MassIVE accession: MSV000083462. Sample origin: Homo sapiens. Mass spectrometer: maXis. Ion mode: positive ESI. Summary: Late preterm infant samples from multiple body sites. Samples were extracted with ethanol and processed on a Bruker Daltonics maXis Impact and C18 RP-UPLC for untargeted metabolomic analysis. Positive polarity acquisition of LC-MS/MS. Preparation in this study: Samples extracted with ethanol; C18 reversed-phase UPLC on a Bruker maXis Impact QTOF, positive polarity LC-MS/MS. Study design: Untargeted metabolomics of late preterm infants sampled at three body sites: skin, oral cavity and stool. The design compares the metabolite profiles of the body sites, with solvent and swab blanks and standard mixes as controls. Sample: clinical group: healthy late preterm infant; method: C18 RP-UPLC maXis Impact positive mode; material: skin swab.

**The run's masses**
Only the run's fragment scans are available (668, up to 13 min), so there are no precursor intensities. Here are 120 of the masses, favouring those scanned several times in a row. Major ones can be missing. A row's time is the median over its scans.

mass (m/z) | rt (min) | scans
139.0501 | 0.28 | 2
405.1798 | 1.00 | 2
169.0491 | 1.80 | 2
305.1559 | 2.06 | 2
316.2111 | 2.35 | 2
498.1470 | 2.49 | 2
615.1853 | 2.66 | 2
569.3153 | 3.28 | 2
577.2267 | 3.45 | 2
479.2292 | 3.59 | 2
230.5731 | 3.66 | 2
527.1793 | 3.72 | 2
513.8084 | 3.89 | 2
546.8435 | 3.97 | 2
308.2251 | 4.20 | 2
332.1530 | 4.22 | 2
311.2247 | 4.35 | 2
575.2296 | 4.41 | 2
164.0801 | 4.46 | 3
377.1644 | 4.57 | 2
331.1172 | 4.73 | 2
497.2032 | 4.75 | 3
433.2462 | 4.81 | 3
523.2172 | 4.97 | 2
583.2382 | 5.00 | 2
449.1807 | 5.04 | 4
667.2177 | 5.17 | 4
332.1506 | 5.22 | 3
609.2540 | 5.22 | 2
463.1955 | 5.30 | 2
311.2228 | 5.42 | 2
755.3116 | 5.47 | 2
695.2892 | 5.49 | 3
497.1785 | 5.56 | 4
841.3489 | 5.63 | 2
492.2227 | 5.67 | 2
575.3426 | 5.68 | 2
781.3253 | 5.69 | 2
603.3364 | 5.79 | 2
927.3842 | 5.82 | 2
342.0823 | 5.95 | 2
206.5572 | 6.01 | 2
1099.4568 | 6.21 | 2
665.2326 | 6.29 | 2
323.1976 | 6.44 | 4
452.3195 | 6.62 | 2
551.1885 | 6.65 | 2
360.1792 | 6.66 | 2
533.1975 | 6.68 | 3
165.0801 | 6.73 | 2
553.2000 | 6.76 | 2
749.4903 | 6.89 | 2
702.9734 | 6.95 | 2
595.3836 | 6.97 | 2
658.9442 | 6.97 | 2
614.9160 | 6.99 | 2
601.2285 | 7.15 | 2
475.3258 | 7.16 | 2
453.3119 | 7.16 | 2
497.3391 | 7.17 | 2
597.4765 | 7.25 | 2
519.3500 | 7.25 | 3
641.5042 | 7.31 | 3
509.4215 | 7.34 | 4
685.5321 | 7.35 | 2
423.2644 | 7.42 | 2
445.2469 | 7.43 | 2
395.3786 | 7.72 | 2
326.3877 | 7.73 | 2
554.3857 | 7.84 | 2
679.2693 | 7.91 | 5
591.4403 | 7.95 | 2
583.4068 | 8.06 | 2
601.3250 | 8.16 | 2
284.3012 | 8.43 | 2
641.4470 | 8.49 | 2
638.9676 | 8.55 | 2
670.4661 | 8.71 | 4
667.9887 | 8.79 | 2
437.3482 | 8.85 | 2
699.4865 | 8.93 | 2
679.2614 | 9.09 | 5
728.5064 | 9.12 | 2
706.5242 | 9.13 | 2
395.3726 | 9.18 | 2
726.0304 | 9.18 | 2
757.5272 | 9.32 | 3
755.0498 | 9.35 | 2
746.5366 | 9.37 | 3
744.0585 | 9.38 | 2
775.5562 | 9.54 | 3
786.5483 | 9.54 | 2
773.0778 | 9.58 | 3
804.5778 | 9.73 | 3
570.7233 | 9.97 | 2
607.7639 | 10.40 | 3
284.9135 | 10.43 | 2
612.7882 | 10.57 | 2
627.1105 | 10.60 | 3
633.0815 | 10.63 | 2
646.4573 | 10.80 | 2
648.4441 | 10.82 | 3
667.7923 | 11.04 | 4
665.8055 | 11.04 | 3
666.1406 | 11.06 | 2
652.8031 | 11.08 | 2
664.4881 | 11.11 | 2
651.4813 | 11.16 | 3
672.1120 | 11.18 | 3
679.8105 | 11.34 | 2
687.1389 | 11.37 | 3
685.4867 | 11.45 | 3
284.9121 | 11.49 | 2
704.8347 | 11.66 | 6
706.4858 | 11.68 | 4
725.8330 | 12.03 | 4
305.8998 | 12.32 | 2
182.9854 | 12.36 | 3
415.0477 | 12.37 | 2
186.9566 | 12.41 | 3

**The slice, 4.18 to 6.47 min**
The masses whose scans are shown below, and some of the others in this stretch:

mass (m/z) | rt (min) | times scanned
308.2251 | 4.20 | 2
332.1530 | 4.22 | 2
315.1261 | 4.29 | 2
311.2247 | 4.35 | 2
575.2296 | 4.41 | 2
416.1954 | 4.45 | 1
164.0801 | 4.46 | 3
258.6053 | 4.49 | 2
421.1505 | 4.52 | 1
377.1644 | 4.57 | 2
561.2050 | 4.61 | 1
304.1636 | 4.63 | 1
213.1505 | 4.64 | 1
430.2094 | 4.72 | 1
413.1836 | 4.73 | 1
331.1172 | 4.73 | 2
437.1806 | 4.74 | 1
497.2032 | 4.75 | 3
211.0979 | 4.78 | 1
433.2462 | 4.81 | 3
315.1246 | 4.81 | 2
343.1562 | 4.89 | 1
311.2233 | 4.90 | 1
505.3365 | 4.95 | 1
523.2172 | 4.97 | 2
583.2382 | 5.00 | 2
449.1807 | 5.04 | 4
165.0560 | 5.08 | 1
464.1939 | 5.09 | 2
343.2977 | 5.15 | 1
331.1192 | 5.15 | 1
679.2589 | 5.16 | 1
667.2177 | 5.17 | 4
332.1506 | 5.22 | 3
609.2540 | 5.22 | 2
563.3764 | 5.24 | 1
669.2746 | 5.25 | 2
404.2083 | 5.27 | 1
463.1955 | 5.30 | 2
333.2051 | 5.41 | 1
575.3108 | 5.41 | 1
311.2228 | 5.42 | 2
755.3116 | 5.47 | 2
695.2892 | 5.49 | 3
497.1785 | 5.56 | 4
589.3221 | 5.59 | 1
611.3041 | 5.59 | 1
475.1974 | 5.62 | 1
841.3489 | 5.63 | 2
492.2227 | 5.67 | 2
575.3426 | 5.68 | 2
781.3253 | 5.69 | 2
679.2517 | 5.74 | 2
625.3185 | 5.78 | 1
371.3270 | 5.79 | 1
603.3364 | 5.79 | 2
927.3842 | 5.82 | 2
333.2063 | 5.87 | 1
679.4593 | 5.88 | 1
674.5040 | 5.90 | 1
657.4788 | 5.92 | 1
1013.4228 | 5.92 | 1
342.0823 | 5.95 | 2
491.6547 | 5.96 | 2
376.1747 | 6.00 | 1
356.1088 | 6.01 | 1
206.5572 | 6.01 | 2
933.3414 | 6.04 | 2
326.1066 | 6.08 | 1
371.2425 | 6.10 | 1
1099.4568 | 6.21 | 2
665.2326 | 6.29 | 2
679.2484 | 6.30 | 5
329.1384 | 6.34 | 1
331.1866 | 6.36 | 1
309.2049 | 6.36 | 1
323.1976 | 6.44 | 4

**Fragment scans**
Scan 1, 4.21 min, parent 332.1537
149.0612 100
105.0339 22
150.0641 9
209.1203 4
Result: [M+NH4]+ of C18H18O5, probably Diethylene glycol dibenzoate, O=C(OCCOCCOC(=O)c1ccccc1)c1ccccc1. (p = 0.77). Class: Benzene and substituted derivatives. This scan alone may not settle the call.
Annotated peaks:
m/z 149.0612 C9H9O2+ (piece *CCOC(=O)c1ccccc1)
m/z 105.0339 C7H5O+ benzoyl
Ranked candidates for C18H18O5 [M+NH4]+:
Diethylene glycol dibenzoate, O=C(OCCOCCOC(=O)c1ccccc1)c1ccccc1 (0.77)
not listed (0.23)

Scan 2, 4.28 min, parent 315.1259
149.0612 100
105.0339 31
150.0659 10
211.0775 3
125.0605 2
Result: [M+H]+ of C18H18O5; probably Diethylene glycol dibenzoate, O=C(OCCOCCOC(=O)c1ccccc1)c1ccccc1 or a near isomer. (p = 0.89).
Annotated peaks:
m/z 149.0612 C9H9O2+
m/z 105.0339 C7H5O+
Ranked candidates for C18H18O5 [M+H]+:
Diethylene glycol dibenzoate, O=C(OCCOCCOC(=O)c1ccccc1)c1ccccc1 (0.48)
not listed (0.52)

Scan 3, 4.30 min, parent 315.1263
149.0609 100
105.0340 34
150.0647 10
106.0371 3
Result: [M+H]+ of C18H18O5; probably Diethylene glycol dibenzoate, O=C(OCCOCCOC(=O)c1ccccc1)c1ccccc1 or a near isomer. (p = 0.89).
Annotated peaks:
m/z 149.0609 C9H9O2+
m/z 105.0340 C7H5O+
Ranked candidates for C18H18O5 [M+H]+:
Diethylene glycol dibenzoate, O=C(OCCOCCOC(=O)c1ccccc1)c1ccccc1 (0.48)
not listed (0.52)

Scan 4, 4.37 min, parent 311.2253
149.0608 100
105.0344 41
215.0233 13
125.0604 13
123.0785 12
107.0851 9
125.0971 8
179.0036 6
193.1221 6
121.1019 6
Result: Best ion formula, uncertain: C18H31O4+. This scan alone may not settle the call. (p = 0.76).
Annotated peaks:
m/z 193.1221 C12H17O2+
m/z 149.0608 C9H9O2+
m/z 125.0971 C8H13O+
m/z 125.0604 C7H9O2+
m/z 121.1019 C9H13+
m/z 107.0851 C8H11+
m/z 105.0344 C7H5O+

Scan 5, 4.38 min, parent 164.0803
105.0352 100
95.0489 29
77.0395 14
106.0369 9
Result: Composition C10H11O2+; not identified further. The selected precursor is its M+1 isotope peak. (p = 0.94)

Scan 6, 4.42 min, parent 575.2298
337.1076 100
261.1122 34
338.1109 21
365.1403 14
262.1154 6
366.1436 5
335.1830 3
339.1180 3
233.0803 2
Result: Best ion formula, uncertain: C31H36NaO9+. (p = 0.60)

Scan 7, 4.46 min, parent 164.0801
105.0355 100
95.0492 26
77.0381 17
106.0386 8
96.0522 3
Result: Composition C10H11O2+; not identified further. The selected precursor is its M+1 isotope peak. (p = 0.95)

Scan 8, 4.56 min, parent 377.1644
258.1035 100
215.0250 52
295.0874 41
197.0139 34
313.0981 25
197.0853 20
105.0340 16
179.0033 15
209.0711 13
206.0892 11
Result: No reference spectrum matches. Formula candidates: C18H25N4O3S+ 0.17.

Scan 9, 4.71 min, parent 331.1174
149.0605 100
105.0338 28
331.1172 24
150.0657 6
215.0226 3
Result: C16H20NaO6+; most likely C16H20O6 as [M+Na]+. No structure assigned. (p = 0.84).
Annotated peaks:
m/z 331.1172 C16H20NaO6+ precursor
m/z 149.0605 C9H9O2+
m/z 105.0338 C7H5O+
Ranked candidates for C16H20O6 [M+Na]+:
2-[2-(2-prop-2-enoyloxyethoxy)ethoxy]ethyl benzoate, C=CC(=O)OCCOCCOCCOC(=O)c1ccccc1 (0.09)
CCOC(=O)CC1(C2(c3ccccc3)OCCO2)OCCO1 (0.08)
not listed (0.83)

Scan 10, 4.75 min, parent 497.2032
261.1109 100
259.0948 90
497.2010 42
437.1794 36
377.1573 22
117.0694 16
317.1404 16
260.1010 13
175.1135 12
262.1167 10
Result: C22H34NaO11+; most likely C22H34O11 as [M+Na]+. No structure assigned. This scan alone may not settle the call. (p = 0.86).
Annotated peaks:
m/z 497.2010 C22H34NaO11+ precursor
m/z 437.1794 C20H30NaO9+
m/z 175.1135 C12H15O+

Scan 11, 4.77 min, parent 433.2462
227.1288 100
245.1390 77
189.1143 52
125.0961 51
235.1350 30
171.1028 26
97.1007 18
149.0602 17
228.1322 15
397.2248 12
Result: Reads as magnesium adduct ion (MgC18H39N3O5S+). (p = 0.54)

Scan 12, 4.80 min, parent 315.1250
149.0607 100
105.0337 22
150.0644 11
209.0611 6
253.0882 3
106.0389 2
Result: [M+H]+ of C18H18O5; probably Diethylene glycol dibenzoate, O=C(OCCOCCOC(=O)c1ccccc1)c1ccccc1 or a near isomer. (p = 0.89).
Annotated peaks:
m/z 209.0611 C14H9O2+
m/z 149.0607 C9H9O2+
m/z 105.0337 C7H5O+
Ranked candidates for C18H18O5 [M+H]+:
Diethylene glycol dibenzoate, O=C(OCCOCCOC(=O)c1ccccc1)c1ccccc1 (0.48)
not listed (0.52)

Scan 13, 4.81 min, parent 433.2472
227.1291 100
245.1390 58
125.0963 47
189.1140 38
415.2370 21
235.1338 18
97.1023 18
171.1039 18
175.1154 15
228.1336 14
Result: Reads as magnesium adduct ion (MgC18H39N3O5S+). (p = 0.54)

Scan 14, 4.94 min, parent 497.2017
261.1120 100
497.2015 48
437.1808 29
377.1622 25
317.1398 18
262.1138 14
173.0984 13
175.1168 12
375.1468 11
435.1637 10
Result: Best ion formula, uncertain: C22H34NaO11+. This scan alone may not settle the call. (p = 0.72).
Annotated peaks:
m/z 497.2015 C22H34NaO11+ precursor
m/z 375.1468 C20H23O7+
m/z 317.1398 C16H22NaO5+
m/z 173.0984 C12H13O+

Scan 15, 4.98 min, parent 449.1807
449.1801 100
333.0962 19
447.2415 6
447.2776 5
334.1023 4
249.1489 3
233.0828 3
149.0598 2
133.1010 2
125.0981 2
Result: Best ion formula, uncertain: C21H30NaO9+. This scan alone may not settle the call. (p = 0.80).
Annotated peaks:
m/z 449.1801 C21H30NaO9+ precursor
m/z 333.0962 C15H18NaO7+
m/z 233.0828 C13H13O4+
m/z 149.0598 C9H9O2+
m/z 133.1010 C10H13+
m/z 125.0981 C8H13O+

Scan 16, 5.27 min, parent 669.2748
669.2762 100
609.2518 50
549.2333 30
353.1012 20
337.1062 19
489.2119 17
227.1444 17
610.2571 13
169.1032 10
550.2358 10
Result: Best ion formula, uncertain: C30H46NaO15+. (p = 0.69).
Annotated peaks:
m/z 669.2762 C30H46NaO15+ precursor
m/z 609.2518 C28H42NaO13+
m/z 489.2119 C24H34NaO9+
m/z 227.1444 C16H19O+
m/z 169.1032 C13H13+

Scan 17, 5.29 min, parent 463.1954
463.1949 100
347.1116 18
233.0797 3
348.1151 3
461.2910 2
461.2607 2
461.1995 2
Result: C22H32NaO9+; most likely C22H32O9 as [M+Na]+. No structure assigned. (p = 0.86).
Annotated peaks:
m/z 463.1949 C22H32NaO9+ precursor
m/z 347.1116 C16H20NaO7+

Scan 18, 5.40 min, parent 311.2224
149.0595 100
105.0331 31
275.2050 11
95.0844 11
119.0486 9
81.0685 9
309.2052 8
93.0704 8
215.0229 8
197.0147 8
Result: Best ion formula, uncertain: C18H31O4+. (p = 0.82).
Annotated peaks:
m/z 149.0595 C9H9O2+
m/z 119.0486 C8H7O+
m/z 105.0331 C7H5O+
m/z 95.0844 C7H11+
m/z 93.0704 C7H9+
m/z 81.0685 C6H9+

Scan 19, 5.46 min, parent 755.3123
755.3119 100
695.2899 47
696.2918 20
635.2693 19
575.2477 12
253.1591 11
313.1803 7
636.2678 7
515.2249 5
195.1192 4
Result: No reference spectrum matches. No confident formula. Mass differences fit C2H4O2 to 695.2899, C6H12O6 to 575.2477.

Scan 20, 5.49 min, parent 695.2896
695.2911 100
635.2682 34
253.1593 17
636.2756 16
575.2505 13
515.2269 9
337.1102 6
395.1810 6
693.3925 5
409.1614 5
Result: C32H48NaO15+; most likely C32H48O15 as [M+Na]+. No structure assigned. This scan alone may not settle the call. (p = 0.75).
Annotated peaks:
m/z 695.2911 C32H48NaO15+ precursor
m/z 635.2682 C30H44NaO13+
m/z 515.2269 C26H36NaO9+
m/z 409.1614 C22H26NaO6+
m/z 395.1810 C22H28NaO5+

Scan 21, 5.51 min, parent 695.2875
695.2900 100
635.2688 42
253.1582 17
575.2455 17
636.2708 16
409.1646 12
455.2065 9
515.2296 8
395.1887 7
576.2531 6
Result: Best ion formula, uncertain: C32H48NaO15+. (p = 0.58).
Annotated peaks:
m/z 695.2900 C32H48NaO15+ precursor
m/z 635.2688 C30H44NaO13+

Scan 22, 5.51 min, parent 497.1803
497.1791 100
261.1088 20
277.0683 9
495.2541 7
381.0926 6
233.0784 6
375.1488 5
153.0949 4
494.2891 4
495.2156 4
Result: Best ion formula, uncertain: C25H30NaO9+. (p = 0.62).
Annotated peaks:
m/z 497.1791 C25H30NaO9+ precursor
m/z 381.0926 C19H18NaO7+
m/z 375.1488 C20H23O7+
m/z 261.1088 C13H18NaO4+
m/z 233.0784 C11H14NaO4+

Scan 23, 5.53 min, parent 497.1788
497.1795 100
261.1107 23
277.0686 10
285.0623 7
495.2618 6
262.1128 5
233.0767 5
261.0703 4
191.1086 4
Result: C25H30NaO9+; most likely C25H30O9 as [M+Na]+. No structure assigned. (p = 0.87). Class: Benzene and substituted derivatives. This scan alone may not settle the call.
Annotated peaks:
m/z 497.1795 C25H30NaO9+ precursor
m/z 285.0623 C12H13O8+
m/z 233.0767 C11H14NaO4+
m/z 191.1086 C12H15O2+

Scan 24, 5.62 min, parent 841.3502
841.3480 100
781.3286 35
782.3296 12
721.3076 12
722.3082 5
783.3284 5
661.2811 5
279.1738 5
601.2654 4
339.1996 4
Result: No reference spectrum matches. No confident formula. Mass differences fit C2H4O2 to 781.3286, C6H12O6 to 661.2811.

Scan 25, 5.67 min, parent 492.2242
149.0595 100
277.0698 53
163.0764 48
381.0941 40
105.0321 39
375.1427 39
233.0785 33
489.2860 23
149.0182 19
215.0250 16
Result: C25H34NO9+; most likely C25H30O9 as [M+NH4]+. No structure assigned. (p = 0.85). Class: Benzene and substituted derivatives. This ion alone may not settle the call.
Annotated peaks:
m/z 375.1427 C20H23O7+
m/z 277.0698 C14H13O6+
m/z 233.0785 C13H13O4+
m/z 163.0764 C10H11O2+
m/z 149.0595 C9H9O2+
m/z 105.0321 C7H5O+

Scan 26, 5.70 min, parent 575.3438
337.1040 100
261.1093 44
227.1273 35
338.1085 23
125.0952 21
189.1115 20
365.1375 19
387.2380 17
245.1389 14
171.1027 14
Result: Best ion formula, uncertain: C29H51O11+. Some main peaks are unassigned, so the spectrum may be mixed.

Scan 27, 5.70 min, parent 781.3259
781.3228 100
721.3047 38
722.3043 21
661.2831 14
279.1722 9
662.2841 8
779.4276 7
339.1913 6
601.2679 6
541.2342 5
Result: C36H54NaO17+; most likely C36H54O17 as [M+Na]+. No structure assigned. (p = 0.84).
Annotated peaks:
m/z 781.3228 C36H54NaO17+ precursor
m/z 721.3047 C34H50NaO15+
m/z 339.1913 C20H28NaO3+

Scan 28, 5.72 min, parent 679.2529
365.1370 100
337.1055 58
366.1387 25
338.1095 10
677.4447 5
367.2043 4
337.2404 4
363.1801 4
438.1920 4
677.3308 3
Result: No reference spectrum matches. Formula candidates: C40H39O10+ 0.16.

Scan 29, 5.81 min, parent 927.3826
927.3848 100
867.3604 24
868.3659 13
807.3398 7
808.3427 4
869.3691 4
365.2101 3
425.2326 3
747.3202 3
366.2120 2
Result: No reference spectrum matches. No confident formula. Mass differences fit C2H4O2 to 867.3604, C6H12O6 to 747.3202.

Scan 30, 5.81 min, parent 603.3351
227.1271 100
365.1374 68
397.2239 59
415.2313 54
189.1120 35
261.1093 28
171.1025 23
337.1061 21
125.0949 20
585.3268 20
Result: Best ion formula, uncertain: C30H51O12+.
Annotated peaks:
m/z 585.3268 C30H49O11+
m/z 415.2313 C21H35O8+
m/z 397.2239 C21H33O7+
m/z 227.1271 C12H19O4+
m/z 189.1120 C9H17O4+
m/z 171.1025 C9H15O3+
m/z 125.0949 C8H13O+

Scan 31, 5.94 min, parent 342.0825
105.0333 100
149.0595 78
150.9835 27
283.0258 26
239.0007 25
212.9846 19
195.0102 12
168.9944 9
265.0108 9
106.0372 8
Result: Reads as calcium adduct ion (CaC17H19N2OCl+). (p = 0.55)

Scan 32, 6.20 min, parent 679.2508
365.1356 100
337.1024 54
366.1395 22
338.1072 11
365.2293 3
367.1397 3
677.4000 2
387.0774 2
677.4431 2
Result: C38H40NaO10+; most likely C19H20O5 as [2M+Na]+. No structure assigned. This ion alone may not settle the call. (p = 0.74)

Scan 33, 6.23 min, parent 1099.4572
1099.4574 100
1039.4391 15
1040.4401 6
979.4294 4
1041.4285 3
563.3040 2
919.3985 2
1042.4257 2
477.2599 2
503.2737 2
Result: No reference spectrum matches. No confident formula. Mass differences fit C2H4O2 to 1039.4391, C6H12O6 to 919.3985.

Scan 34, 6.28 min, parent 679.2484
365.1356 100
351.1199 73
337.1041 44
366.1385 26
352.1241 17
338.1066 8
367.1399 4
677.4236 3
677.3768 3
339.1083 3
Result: Best ion formula, uncertain: C38H40NaO10+. (p = 0.60)

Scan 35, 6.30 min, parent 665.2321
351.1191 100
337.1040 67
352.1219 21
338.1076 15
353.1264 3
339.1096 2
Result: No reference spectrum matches. Formula candidates: C28H41O18+ 0.22.

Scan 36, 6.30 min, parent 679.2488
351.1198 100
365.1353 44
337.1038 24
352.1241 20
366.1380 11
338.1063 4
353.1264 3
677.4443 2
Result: Best ion formula, uncertain: C38H40NaO10+. (p = 0.60)

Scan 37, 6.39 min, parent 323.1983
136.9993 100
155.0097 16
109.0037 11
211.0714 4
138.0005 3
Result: [M+H]+ of C15H31O5P, probably butyl 3-dibutoxyphosphorylpropanoate, CCCCOC(=O)CCP(=O)(OCCCC)OCCCC. (p = 0.72). Class: Organic phosphonic acids and derivatives.
Annotated peaks:
m/z 155.0097 C3H8O5P+
m/z 136.9993 C3H6O4P+
m/z 109.0037 C2H6O3P+
Ranked candidates for C15H31O5P [M+H]+:
butyl 3-dibutoxyphosphorylpropanoate, CCCCOC(=O)CCP(=O)(OCCCC)OCCCC (0.72)
not listed (0.28)

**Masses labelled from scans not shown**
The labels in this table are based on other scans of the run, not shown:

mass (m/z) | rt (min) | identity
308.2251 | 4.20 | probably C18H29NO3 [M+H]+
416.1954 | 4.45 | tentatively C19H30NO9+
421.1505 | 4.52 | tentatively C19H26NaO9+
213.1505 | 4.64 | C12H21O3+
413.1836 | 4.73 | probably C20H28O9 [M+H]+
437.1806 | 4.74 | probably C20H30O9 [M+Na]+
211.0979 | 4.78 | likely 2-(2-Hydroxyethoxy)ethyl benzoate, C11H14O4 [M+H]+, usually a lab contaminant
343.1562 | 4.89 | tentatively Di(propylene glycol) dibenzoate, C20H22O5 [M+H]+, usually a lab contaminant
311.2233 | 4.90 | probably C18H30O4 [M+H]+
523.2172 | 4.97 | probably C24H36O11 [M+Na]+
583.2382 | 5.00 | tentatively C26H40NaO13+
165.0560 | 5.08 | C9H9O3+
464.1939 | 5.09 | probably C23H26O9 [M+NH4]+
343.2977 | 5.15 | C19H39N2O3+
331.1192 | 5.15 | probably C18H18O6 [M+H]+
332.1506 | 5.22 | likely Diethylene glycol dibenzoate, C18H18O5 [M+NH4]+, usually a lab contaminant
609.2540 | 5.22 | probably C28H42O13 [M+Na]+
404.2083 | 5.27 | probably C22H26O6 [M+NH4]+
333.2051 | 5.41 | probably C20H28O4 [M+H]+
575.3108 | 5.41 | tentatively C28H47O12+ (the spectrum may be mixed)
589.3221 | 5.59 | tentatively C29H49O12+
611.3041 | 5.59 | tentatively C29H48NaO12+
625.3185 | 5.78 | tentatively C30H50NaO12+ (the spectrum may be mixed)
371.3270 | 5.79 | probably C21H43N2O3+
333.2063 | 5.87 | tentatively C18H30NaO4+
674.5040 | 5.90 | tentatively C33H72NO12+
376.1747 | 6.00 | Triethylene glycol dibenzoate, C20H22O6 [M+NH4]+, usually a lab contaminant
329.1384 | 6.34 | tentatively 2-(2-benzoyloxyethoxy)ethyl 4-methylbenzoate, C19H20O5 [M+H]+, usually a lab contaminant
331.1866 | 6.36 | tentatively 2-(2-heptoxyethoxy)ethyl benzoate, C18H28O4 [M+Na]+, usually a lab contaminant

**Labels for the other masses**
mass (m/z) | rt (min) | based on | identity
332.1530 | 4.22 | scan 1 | likely Diethylene glycol dibenzoate, C18H18O5 [M+NH4]+, usually a lab contaminant
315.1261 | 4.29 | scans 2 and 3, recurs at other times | likely Diethylene glycol dibenzoate or an isomer, C18H18O5 [M+H]+, usually a lab contaminant (perhaps background, or a peak's tail)
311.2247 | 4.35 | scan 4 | tentatively C18H31O4+
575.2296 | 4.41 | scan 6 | tentatively C31H36NaO9+
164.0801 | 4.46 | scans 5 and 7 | perhaps an isotope peak of C10H11O2+
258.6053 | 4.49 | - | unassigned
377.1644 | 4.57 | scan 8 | unassigned
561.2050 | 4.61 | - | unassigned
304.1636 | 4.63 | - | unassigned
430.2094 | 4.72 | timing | probably [M+NH4]+ of the molecule that gives 413.1836 (C20H28O9)
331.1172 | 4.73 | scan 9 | probably C16H20O6 [M+Na]+
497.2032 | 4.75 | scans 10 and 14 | probably C22H34O11 [M+Na]+
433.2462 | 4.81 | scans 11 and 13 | probably a magnesium adduct ion
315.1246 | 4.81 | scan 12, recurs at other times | likely Diethylene glycol dibenzoate or an isomer, C18H18O5 [M+H]+, usually a lab contaminant (perhaps background, or a peak's tail)
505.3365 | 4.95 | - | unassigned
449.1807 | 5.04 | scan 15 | tentatively C21H30NaO9+
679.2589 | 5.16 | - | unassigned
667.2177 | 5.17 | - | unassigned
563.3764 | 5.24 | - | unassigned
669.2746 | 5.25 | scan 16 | tentatively C30H46NaO15+
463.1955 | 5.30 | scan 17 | probably C22H32O9 [M+Na]+
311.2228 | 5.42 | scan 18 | tentatively C18H31O4+
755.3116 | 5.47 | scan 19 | unassigned
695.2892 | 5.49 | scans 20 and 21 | probably C32H48O15 [M+Na]+
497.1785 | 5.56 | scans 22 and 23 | probably C25H30O9 [M+Na]+
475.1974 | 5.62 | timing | probably [M+H]+ of the molecule that gives 492.2227 (C25H30O9)
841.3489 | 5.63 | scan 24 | unassigned
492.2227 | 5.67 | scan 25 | probably C25H30O9 [M+NH4]+
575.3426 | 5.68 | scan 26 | tentatively C29H51O11+ (the spectrum may be mixed)
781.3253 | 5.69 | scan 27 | probably C36H54O17 [M+Na]+
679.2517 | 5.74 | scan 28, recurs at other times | unassigned (perhaps background, or a peak's tail)
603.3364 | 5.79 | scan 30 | tentatively C30H51O12+
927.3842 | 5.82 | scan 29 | unassigned
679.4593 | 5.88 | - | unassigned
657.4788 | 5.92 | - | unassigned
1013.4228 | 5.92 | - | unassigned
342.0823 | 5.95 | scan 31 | probably a calcium adduct ion
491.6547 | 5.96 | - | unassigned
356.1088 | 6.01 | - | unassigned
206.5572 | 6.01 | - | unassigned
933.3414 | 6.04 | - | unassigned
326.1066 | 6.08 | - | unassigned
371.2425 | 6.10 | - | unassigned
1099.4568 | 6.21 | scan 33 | unassigned
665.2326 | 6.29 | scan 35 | unassigned
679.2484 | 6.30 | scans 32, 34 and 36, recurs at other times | probably C19H20O5 [2M+Na]+ (perhaps background, or a peak's tail)
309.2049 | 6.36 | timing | probably [M+H]+ of the molecule that gives 331.1866 (tentatively 2-(2-heptoxyethoxy)ethyl benzoate), usually a lab contaminant
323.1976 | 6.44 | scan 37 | likely butyl 3-dibutoxyphosphorylpropanoate, C15H31O5P [M+H]+, usually a lab contaminant

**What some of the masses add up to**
- At 4.73 min, 2 masses probably come from one molecule, C20H28O9: 413.1836 [M+H]+ and 430.2094 [M+NH4]+.
- At 5.67 min, 2 masses probably come from one molecule, C25H30O9: 492.2227 [M+NH4]+ and 475.1974 [M+H]+.
- At 6.36 min, 2 masses probably come from one molecule, tentatively 2-(2-heptoxyethoxy)ethyl benzoate (C18H28O4), usually a lab contaminant: 331.1866 [M+Na]+ and 309.2049 [M+H]+.